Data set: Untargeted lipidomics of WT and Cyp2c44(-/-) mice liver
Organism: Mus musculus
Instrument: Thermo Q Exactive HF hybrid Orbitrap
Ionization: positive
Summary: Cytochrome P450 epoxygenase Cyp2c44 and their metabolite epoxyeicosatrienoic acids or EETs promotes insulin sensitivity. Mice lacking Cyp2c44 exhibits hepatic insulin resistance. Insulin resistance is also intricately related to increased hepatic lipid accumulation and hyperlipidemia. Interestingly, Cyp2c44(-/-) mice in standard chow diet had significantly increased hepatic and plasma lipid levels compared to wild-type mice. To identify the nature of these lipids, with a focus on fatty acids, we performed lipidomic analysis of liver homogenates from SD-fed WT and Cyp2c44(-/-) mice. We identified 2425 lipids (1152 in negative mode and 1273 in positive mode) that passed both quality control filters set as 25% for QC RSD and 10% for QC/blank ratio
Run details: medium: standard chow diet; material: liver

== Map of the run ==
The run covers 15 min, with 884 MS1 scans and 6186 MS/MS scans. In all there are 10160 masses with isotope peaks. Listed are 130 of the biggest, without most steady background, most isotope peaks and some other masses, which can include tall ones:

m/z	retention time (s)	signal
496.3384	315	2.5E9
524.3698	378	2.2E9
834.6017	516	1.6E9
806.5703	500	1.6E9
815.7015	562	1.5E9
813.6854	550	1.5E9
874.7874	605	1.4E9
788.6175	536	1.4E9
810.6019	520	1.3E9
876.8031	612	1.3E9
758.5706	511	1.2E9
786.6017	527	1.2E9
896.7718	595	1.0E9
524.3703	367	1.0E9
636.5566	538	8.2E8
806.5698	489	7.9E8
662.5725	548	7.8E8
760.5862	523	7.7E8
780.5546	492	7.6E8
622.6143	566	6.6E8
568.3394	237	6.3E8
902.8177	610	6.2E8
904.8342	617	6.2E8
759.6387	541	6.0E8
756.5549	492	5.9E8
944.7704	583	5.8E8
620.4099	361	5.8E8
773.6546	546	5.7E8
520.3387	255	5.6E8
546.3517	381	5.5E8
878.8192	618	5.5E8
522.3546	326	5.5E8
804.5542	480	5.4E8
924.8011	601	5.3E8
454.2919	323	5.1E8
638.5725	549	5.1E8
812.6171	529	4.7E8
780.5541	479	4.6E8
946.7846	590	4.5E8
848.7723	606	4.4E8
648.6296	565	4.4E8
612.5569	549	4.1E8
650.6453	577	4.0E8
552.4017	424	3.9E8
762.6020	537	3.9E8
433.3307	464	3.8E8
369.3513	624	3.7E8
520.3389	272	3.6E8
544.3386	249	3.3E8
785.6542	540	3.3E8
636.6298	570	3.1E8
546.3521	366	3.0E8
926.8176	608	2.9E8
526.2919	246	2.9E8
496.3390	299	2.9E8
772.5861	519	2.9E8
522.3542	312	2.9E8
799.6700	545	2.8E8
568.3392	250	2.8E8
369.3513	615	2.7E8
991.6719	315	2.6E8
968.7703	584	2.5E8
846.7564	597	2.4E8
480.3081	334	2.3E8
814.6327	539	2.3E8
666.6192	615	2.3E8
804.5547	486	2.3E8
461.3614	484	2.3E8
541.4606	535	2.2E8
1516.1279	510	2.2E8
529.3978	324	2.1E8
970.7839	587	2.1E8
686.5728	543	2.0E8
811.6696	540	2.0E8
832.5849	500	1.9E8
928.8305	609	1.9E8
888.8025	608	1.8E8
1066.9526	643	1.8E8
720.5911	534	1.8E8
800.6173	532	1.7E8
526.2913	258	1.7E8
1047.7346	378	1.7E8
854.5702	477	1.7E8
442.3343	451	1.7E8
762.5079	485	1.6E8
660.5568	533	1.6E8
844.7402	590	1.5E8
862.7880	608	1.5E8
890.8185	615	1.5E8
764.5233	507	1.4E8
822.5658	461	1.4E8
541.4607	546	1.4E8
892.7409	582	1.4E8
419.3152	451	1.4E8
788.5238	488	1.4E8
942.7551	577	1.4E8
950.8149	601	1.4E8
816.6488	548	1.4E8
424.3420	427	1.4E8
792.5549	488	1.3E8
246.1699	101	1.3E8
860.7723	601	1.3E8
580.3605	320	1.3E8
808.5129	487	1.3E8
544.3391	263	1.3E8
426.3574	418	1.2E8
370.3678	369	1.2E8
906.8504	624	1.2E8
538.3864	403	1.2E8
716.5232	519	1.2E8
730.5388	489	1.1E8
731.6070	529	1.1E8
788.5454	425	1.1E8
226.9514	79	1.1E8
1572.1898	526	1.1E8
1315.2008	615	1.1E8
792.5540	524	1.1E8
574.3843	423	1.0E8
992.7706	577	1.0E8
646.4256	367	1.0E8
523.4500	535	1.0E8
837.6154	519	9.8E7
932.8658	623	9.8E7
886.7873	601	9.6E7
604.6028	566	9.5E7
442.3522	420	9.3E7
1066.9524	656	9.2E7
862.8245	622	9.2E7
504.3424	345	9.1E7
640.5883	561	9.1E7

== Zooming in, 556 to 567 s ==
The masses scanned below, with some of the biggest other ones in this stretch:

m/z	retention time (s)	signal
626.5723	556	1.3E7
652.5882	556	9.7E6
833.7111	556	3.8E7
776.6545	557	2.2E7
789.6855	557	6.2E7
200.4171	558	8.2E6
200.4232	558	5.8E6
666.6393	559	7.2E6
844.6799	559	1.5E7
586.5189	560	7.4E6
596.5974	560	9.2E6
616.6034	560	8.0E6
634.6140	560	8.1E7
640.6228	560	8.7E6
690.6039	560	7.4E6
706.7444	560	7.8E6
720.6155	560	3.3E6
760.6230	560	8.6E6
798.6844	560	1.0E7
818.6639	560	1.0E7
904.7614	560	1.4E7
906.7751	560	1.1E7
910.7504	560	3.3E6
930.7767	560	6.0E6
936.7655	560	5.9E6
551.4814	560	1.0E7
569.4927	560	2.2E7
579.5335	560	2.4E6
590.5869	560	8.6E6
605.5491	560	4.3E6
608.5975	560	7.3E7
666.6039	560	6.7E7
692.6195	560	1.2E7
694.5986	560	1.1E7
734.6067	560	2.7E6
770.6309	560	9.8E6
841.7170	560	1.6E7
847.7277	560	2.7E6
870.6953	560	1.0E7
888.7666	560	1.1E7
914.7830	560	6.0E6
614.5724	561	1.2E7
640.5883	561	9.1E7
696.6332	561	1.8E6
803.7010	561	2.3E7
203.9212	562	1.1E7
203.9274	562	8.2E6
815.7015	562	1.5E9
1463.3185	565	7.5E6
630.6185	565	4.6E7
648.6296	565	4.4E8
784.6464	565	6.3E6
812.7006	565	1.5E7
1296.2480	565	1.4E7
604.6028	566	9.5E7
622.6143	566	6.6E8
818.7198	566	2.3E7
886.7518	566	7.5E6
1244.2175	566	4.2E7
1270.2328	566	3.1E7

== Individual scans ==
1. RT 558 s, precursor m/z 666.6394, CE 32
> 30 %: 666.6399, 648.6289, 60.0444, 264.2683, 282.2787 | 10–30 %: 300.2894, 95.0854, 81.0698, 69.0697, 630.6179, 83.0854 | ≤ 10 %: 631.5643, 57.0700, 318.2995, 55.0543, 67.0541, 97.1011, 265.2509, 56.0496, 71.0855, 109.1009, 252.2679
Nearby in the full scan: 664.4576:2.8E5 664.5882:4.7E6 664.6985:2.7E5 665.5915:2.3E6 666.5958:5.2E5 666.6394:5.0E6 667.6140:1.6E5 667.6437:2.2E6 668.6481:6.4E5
Neutral losses: H2O to 648.6289, 2 H2O to 630.6179. A weak lead: Cer 42:1;O3, C42H83NO4, [M+H]+. Estimated probability 0.53.

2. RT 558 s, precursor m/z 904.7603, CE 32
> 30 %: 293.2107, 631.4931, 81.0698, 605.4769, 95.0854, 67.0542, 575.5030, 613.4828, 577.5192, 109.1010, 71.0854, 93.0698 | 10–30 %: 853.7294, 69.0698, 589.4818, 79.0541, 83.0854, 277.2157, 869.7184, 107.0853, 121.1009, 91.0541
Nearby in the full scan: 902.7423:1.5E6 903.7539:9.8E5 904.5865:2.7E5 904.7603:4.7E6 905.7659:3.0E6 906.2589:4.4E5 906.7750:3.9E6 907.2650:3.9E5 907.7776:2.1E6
Neutral losses: H2O + NH3 to 869.7184. Likely formula C55H98O8 ([M+NH4]+, ion C55H102NO8+). Estimated probability 0.92. Class: Glycerolipids.

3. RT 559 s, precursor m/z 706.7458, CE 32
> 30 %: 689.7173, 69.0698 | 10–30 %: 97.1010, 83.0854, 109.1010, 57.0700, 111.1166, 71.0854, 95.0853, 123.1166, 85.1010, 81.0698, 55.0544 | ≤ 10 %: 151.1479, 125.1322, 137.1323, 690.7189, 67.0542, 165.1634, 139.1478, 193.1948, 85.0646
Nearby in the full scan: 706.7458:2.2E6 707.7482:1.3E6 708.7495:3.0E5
Neutral losses: NH3 to 689.7173. By mass alone: 109.1010 C8H13+, 97.1010 C7H13+, 83.0854 C6H11+, 69.0698 C5H9+, 57.0700 C4H9+. No confident formula. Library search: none.

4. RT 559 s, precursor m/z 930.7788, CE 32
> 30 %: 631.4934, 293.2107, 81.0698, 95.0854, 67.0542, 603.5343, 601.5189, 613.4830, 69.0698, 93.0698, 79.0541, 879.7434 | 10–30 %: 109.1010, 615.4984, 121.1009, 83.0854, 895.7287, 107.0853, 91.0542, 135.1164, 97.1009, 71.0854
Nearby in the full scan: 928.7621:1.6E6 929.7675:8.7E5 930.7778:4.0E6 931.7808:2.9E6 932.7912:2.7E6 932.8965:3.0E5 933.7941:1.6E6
Tentative composition C57H104NO8+.

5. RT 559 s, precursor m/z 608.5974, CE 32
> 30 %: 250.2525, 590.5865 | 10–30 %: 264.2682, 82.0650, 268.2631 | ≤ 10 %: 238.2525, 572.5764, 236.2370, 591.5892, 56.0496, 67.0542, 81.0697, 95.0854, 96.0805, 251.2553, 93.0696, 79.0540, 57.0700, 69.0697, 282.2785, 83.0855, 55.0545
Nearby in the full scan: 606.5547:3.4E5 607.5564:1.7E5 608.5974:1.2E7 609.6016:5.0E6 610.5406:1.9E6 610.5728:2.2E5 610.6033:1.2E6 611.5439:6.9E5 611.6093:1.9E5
Neutral losses: H2O to 590.5865. Likely formula C39H77NO3 ([M+H]+, ion C39H78NO3+). Estimated probability 0.91. Class: Sphingolipids.

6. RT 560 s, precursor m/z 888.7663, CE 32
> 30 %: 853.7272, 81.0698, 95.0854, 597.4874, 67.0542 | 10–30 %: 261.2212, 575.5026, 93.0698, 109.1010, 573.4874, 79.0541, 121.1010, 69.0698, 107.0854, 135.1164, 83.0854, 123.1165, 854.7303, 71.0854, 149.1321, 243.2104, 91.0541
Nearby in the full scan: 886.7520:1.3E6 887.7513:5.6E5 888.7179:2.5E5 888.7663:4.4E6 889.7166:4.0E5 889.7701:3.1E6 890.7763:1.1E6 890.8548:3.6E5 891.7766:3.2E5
Neutral losses: H2O + NH3 to 853.7272. Tentative composition C55H102NO7+.

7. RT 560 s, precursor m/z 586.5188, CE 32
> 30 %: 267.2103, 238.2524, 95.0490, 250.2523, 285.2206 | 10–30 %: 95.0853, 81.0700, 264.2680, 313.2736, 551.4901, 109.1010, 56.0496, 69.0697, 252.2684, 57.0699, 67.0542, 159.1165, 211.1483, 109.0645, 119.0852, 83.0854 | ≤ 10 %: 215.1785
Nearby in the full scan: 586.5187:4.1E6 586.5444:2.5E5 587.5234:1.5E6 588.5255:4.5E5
Tentative composition C38H68NO3+. Another ion of the same compound would help confirm this. Estimated probability 0.84.

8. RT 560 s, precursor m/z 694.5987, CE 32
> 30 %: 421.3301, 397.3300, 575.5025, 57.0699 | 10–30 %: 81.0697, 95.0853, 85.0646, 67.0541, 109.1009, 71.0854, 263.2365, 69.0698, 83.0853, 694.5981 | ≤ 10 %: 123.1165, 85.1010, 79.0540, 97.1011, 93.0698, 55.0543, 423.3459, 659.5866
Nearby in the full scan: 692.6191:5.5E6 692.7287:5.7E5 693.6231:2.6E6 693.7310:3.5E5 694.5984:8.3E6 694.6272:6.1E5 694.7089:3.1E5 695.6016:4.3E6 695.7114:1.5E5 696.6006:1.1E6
Tentative composition C42H80NO6+.

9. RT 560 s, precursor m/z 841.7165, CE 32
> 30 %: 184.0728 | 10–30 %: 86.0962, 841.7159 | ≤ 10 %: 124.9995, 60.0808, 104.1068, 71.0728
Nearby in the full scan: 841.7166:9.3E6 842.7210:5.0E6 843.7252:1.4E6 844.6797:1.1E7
SM 44:2;O2, C49H97N2O6P, [M+H]+; sphingomyelin by its class-specific fragments.

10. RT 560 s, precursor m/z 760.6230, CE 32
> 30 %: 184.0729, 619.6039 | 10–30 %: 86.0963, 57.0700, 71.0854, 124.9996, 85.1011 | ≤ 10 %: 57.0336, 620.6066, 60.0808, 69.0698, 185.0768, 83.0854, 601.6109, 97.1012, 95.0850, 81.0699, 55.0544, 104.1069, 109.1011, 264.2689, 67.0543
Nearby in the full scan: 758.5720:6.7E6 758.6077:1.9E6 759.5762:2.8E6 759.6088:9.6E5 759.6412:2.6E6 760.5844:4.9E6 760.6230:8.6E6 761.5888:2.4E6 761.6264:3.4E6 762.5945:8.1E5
Composition C43H87NO7P+; not identified further. Estimated probability 0.98. Class: Glycerophospholipids.

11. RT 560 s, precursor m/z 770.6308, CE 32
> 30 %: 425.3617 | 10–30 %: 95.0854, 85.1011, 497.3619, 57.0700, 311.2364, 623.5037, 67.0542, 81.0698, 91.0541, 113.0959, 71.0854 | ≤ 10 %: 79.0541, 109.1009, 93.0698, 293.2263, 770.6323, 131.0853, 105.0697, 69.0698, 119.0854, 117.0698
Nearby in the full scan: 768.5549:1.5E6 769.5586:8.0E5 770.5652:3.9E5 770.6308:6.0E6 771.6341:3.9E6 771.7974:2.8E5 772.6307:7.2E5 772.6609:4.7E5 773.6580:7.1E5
[M+NH4]+ of TG 45:6, C48H80O6 (rule-based lipid annotation).

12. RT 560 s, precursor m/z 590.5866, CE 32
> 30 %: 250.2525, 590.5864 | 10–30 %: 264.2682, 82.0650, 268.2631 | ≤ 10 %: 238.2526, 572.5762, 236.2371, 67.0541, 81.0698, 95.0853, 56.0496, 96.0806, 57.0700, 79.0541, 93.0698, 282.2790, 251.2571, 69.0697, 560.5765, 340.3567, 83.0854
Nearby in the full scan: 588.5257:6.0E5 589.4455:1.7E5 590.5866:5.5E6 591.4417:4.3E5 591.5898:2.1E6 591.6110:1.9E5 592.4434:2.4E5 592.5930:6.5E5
Elutes with scan 5, and the two masses fit one molecule, C39H77NO3, as [M+H]+ there and [M+H-H2O]+ here. That would make the ion C39H76NO2+.

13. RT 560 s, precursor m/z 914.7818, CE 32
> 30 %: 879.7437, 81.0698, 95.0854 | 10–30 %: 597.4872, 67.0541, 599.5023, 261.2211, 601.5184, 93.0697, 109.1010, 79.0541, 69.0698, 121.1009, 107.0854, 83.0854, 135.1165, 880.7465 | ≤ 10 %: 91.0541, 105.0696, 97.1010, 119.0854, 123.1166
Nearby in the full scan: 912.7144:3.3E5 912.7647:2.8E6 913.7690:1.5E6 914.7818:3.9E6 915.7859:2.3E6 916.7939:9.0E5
Neutral losses: H2O + NH3 to 879.7437. Likely formula C57H100O7 ([M+NH4]+, ion C57H104NO7+). Estimated probability 0.95. Class: Glycerolipids.

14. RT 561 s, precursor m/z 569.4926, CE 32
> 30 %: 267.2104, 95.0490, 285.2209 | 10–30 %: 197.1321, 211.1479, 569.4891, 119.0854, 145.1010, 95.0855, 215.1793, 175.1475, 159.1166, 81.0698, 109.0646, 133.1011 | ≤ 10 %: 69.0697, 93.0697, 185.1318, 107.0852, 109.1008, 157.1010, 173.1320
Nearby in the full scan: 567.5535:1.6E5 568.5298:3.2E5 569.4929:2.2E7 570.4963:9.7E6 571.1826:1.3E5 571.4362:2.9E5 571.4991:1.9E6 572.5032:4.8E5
Appears at about the same time as scan 7, and together they fit one molecule, C38H64O3, as [M+NH4]+ there and [M+H]+ here. That would make the ion C38H65O3+.

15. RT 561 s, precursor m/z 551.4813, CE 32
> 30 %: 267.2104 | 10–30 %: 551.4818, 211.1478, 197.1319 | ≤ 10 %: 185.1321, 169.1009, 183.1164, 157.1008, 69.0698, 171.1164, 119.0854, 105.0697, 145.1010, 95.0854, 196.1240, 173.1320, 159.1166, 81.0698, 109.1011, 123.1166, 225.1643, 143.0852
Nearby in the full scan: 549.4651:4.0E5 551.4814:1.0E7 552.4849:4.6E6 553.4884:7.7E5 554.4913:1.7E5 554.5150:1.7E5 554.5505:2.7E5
Appears at about the same time as scan 7, and together they fit one molecule, C38H64O3, as [M+NH4]+ there and [M+H-H2O]+ here. That would make the ion C38H63O2+.
Candidates for C38H62O2 [M+H]+, with the chance of each:
CCCCCCCCCCCCCCCCCC(=O)OCC=C(C)C=CC=C(C)C=CC1=C(C)C=CCC1(C)C (in silico), p=0.18
other, p=0.82

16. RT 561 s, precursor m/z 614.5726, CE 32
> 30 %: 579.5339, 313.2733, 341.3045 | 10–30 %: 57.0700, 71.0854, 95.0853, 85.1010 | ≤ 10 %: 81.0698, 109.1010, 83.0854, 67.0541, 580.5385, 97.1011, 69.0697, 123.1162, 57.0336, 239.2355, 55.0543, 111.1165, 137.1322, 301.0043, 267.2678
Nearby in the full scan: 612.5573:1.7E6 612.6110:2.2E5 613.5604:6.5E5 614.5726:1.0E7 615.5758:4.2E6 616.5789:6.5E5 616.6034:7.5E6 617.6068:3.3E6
DG 16:0_18:0, C37H72O5, [M+NH4]+; diacylglycerol by its class-specific fragments.

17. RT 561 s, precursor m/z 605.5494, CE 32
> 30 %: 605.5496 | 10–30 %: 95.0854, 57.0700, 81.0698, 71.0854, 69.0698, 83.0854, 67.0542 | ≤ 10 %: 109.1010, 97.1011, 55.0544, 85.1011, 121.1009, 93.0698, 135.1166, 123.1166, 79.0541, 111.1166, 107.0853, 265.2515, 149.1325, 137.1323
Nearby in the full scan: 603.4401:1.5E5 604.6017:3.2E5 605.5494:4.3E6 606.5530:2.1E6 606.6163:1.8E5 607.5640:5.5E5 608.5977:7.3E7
Likely formula C39H74O5 ([M+H-H2O]+, ion C39H73O4+). Estimated probability 0.96. Class: Glycerolipids.

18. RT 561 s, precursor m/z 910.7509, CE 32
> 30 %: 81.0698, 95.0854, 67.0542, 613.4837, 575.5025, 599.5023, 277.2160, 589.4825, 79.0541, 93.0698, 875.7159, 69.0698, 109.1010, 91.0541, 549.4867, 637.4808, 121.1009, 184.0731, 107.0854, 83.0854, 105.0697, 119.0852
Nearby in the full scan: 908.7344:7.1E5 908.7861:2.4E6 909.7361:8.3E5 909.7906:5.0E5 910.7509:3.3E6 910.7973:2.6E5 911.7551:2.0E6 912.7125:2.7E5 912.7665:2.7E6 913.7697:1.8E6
Neutral losses: H2O + NH3 to 875.7159. By mass alone: 95.0854 C7H11+, 93.0698 C7H9+, 81.0698 C6H9+, 79.0541 C6H7+, 67.0542 C5H7+. No confident formula. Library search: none.

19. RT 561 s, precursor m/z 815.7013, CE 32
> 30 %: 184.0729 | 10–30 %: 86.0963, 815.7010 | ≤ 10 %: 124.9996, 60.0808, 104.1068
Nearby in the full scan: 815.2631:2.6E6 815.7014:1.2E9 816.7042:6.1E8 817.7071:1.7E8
sphingomyelin; SM 42:1;O2; C47H95N2O6P; [M+H]+. Sum composition; the individual chains are not resolved.

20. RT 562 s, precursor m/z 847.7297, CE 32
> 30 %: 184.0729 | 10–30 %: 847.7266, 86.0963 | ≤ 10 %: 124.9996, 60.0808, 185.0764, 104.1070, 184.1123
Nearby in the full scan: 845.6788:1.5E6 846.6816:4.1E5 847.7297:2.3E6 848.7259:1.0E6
Tentative composition C48H100N2O7P+. A better scan would help confirm this. Estimated probability 0.81.

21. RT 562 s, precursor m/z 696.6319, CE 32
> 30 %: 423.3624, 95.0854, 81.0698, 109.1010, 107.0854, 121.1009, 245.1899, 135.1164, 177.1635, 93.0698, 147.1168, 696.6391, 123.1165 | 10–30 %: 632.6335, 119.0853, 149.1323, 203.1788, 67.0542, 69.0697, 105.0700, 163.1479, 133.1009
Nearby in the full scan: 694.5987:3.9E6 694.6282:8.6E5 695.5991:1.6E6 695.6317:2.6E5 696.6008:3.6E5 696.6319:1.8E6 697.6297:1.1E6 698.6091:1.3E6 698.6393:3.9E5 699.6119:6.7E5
By mass alone: 135.1164 C10H15+, 109.1010 C8H13+, 107.0854 C8H11+, 95.0854 C7H11+, 81.0698 C6H9+. Formula candidates: C46H82NO3+, score 0.59. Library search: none.

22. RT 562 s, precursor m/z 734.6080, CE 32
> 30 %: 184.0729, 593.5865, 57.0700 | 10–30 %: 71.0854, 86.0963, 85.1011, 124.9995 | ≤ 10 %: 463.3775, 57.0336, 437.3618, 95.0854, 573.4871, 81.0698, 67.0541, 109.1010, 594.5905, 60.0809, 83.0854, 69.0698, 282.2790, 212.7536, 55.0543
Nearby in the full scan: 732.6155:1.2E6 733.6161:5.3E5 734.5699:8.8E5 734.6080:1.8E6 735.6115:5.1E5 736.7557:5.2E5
Neutral losses: C2H8NO4P to 593.5865. Tentative composition C41H85NO7P+. Estimated probability 0.83. Class: Glycerophospholipids.

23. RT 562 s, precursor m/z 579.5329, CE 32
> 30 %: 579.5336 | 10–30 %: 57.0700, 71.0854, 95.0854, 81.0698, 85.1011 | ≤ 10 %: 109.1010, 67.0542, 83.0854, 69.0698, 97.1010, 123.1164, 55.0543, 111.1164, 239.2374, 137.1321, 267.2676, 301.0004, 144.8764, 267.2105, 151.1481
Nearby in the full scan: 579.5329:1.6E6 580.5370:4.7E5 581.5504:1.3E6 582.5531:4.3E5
Elutes with scan 16, and the two masses fit one molecule, C37H72O5, as [M+NH4]+ there and [M+H-H2O]+ here. So this ion is probably C37H71O4+.

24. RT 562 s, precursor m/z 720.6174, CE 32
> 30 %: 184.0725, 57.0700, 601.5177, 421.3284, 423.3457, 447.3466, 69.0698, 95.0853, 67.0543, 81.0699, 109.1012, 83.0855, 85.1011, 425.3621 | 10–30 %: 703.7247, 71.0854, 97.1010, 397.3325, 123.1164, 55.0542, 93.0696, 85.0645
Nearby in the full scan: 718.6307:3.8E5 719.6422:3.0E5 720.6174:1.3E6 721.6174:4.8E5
The ion is best explained as C44H82NO6+.

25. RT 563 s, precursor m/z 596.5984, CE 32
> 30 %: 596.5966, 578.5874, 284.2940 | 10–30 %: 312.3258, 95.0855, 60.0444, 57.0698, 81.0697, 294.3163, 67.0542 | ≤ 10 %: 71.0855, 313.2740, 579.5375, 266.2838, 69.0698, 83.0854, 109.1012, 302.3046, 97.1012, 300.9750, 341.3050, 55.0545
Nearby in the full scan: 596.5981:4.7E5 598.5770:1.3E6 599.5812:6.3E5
Neutral losses: H2O to 578.5874. A weak lead: Cer 38:0;O2, C38H77NO3, [M+H]+. Estimated probability 0.55.

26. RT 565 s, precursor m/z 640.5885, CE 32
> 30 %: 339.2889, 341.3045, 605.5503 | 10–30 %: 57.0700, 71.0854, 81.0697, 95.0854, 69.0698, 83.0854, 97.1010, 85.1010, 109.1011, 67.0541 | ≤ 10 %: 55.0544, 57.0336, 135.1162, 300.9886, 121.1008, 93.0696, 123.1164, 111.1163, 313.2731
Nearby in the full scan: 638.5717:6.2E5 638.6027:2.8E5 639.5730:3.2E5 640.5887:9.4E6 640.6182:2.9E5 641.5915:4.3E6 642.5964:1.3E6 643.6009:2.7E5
Appears at about the same time as scan 17, and together they fit one molecule, C39H74O5, as [M+H-H2O]+ there and [M+NH4]+ here. Lipid: DG 18:0_18:1 (C39H74O5, [M+NH4]+). Chain lengths come from the fragments; sn-positions and double-bond positions are open.

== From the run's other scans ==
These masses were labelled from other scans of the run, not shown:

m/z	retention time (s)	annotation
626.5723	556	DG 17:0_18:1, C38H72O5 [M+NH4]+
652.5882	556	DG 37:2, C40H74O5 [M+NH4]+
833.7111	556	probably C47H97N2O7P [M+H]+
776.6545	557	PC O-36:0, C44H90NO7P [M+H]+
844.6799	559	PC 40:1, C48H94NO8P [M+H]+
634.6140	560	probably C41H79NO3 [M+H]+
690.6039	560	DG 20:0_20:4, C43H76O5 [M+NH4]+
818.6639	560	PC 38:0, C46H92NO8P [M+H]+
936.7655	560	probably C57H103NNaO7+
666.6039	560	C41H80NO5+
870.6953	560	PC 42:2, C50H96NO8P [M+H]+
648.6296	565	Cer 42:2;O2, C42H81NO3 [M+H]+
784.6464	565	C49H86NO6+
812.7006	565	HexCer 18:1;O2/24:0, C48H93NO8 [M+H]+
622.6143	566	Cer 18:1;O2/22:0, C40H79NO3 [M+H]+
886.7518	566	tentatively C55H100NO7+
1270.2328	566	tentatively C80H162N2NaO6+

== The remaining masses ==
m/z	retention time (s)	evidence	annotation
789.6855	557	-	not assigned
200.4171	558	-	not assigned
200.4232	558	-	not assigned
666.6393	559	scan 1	tentatively Cer 42:1;O3, C42H83NO4 [M+H]+
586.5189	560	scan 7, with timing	probably [M+NH4]+ of the molecule that gives 569.4927 (tentatively C38H64O3)
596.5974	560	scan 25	tentatively Cer 38:0;O2, C38H77NO3 [M+H]+
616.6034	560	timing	probably [M+H-H2O]+ of the molecule that gives 634.6140 (C41H79NO3)
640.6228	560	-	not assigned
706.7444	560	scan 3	not assigned
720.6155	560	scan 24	C44H82NO6+
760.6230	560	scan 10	C43H87NO7P+
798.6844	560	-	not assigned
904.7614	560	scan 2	probably C55H98O8 [M+NH4]+
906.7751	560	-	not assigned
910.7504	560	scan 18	not assigned
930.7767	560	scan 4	tentatively C57H104NO8+
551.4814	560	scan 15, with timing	probably [M+H-H2O]+ of the molecule that gives 569.4927 (tentatively C38H64O3)
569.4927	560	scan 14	tentatively C38H65O3+, which with 586.5189 and 551.4814 fits [M+H]+ of C38H64O3
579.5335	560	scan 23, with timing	probably [M+H-H2O]+ of the molecule that gives 614.5724 (DG 16:0_18:0)
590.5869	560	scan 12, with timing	probably [M+H-H2O]+ of the molecule that gives 608.5975 (C39H77NO3)
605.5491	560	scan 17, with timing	probably [M+H-H2O]+ of the molecule that gives 640.5883 (DG 18:0_18:1)
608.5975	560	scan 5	probably C39H77NO3 [M+H]+
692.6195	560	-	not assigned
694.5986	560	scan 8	tentatively C42H80NO6+
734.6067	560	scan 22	tentatively C41H85NO7P+
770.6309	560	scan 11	TG 45:6, C48H80O6 [M+NH4]+
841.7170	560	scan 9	SM 44:2;O2, C49H97N2O6P [M+H]+
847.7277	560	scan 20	tentatively C48H100N2O7P+
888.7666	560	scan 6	tentatively C55H102NO7+
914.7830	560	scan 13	probably C57H100O7 [M+NH4]+
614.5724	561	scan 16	DG 16:0_18:0, C37H72O5 [M+NH4]+
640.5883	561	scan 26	DG 18:0_18:1, C39H74O5 [M+NH4]+
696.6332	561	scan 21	not assigned
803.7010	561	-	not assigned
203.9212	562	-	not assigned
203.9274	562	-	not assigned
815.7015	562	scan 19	SM 42:1;O2, C47H95N2O6P [M+H]+
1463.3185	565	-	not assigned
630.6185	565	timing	probably [M+H-H2O]+ of the molecule that gives 648.6296 (Cer 42:2;O2)
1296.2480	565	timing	probably [2M+H]+ of the molecule that gives 648.6296 (Cer 42:2;O2)
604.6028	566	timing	probably [M+H-H2O]+ of the molecule that gives 622.6143 (Cer 18:1;O2/22:0)
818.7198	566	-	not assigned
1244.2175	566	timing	probably [2M+H]+ of the molecule that gives 622.6143 (Cer 18:1;O2/22:0)

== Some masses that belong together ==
- At 560 s, 2 masses probably come from one molecule, C41H79NO3: 634.6140 [M+H]+ and 616.6034 [M+H-H2O]+.
- At 560 s, 2 masses probably come from one molecule, C39H77NO3: 608.5975 [M+H]+ and 590.5869 [M+H-H2O]+.
- At 560 s, 3 masses probably come from one molecule, C38H64O3: 569.4927 [M+H]+, 586.5189 [M+NH4]+ and 551.4814 [M+H-H2O]+.
- At 561 s, 2 masses probably come from one molecule, DG 18:0_18:1 (C39H74O5): 640.5883 [M+NH4]+ and 605.5491 [M+H-H2O]+.
- At 561 s, 2 masses probably come from one molecule, DG 16:0_18:0 (C37H72O5): 614.5724 [M+NH4]+ and 579.5335 [M+H-H2O]+.
- At 565 s, 3 masses probably come from one molecule, Cer 42:2;O2 (C42H81NO3): 648.6296 [M+H]+, 630.6185 [M+H-H2O]+ and 1296.2480 [2M+H]+.
- At 566 s, 3 masses probably come from one molecule, Cer 18:1;O2/22:0 (C40H79NO3): 622.6143 [M+H]+, 604.6028 [M+H-H2O]+ and 1244.2175 [2M+H]+.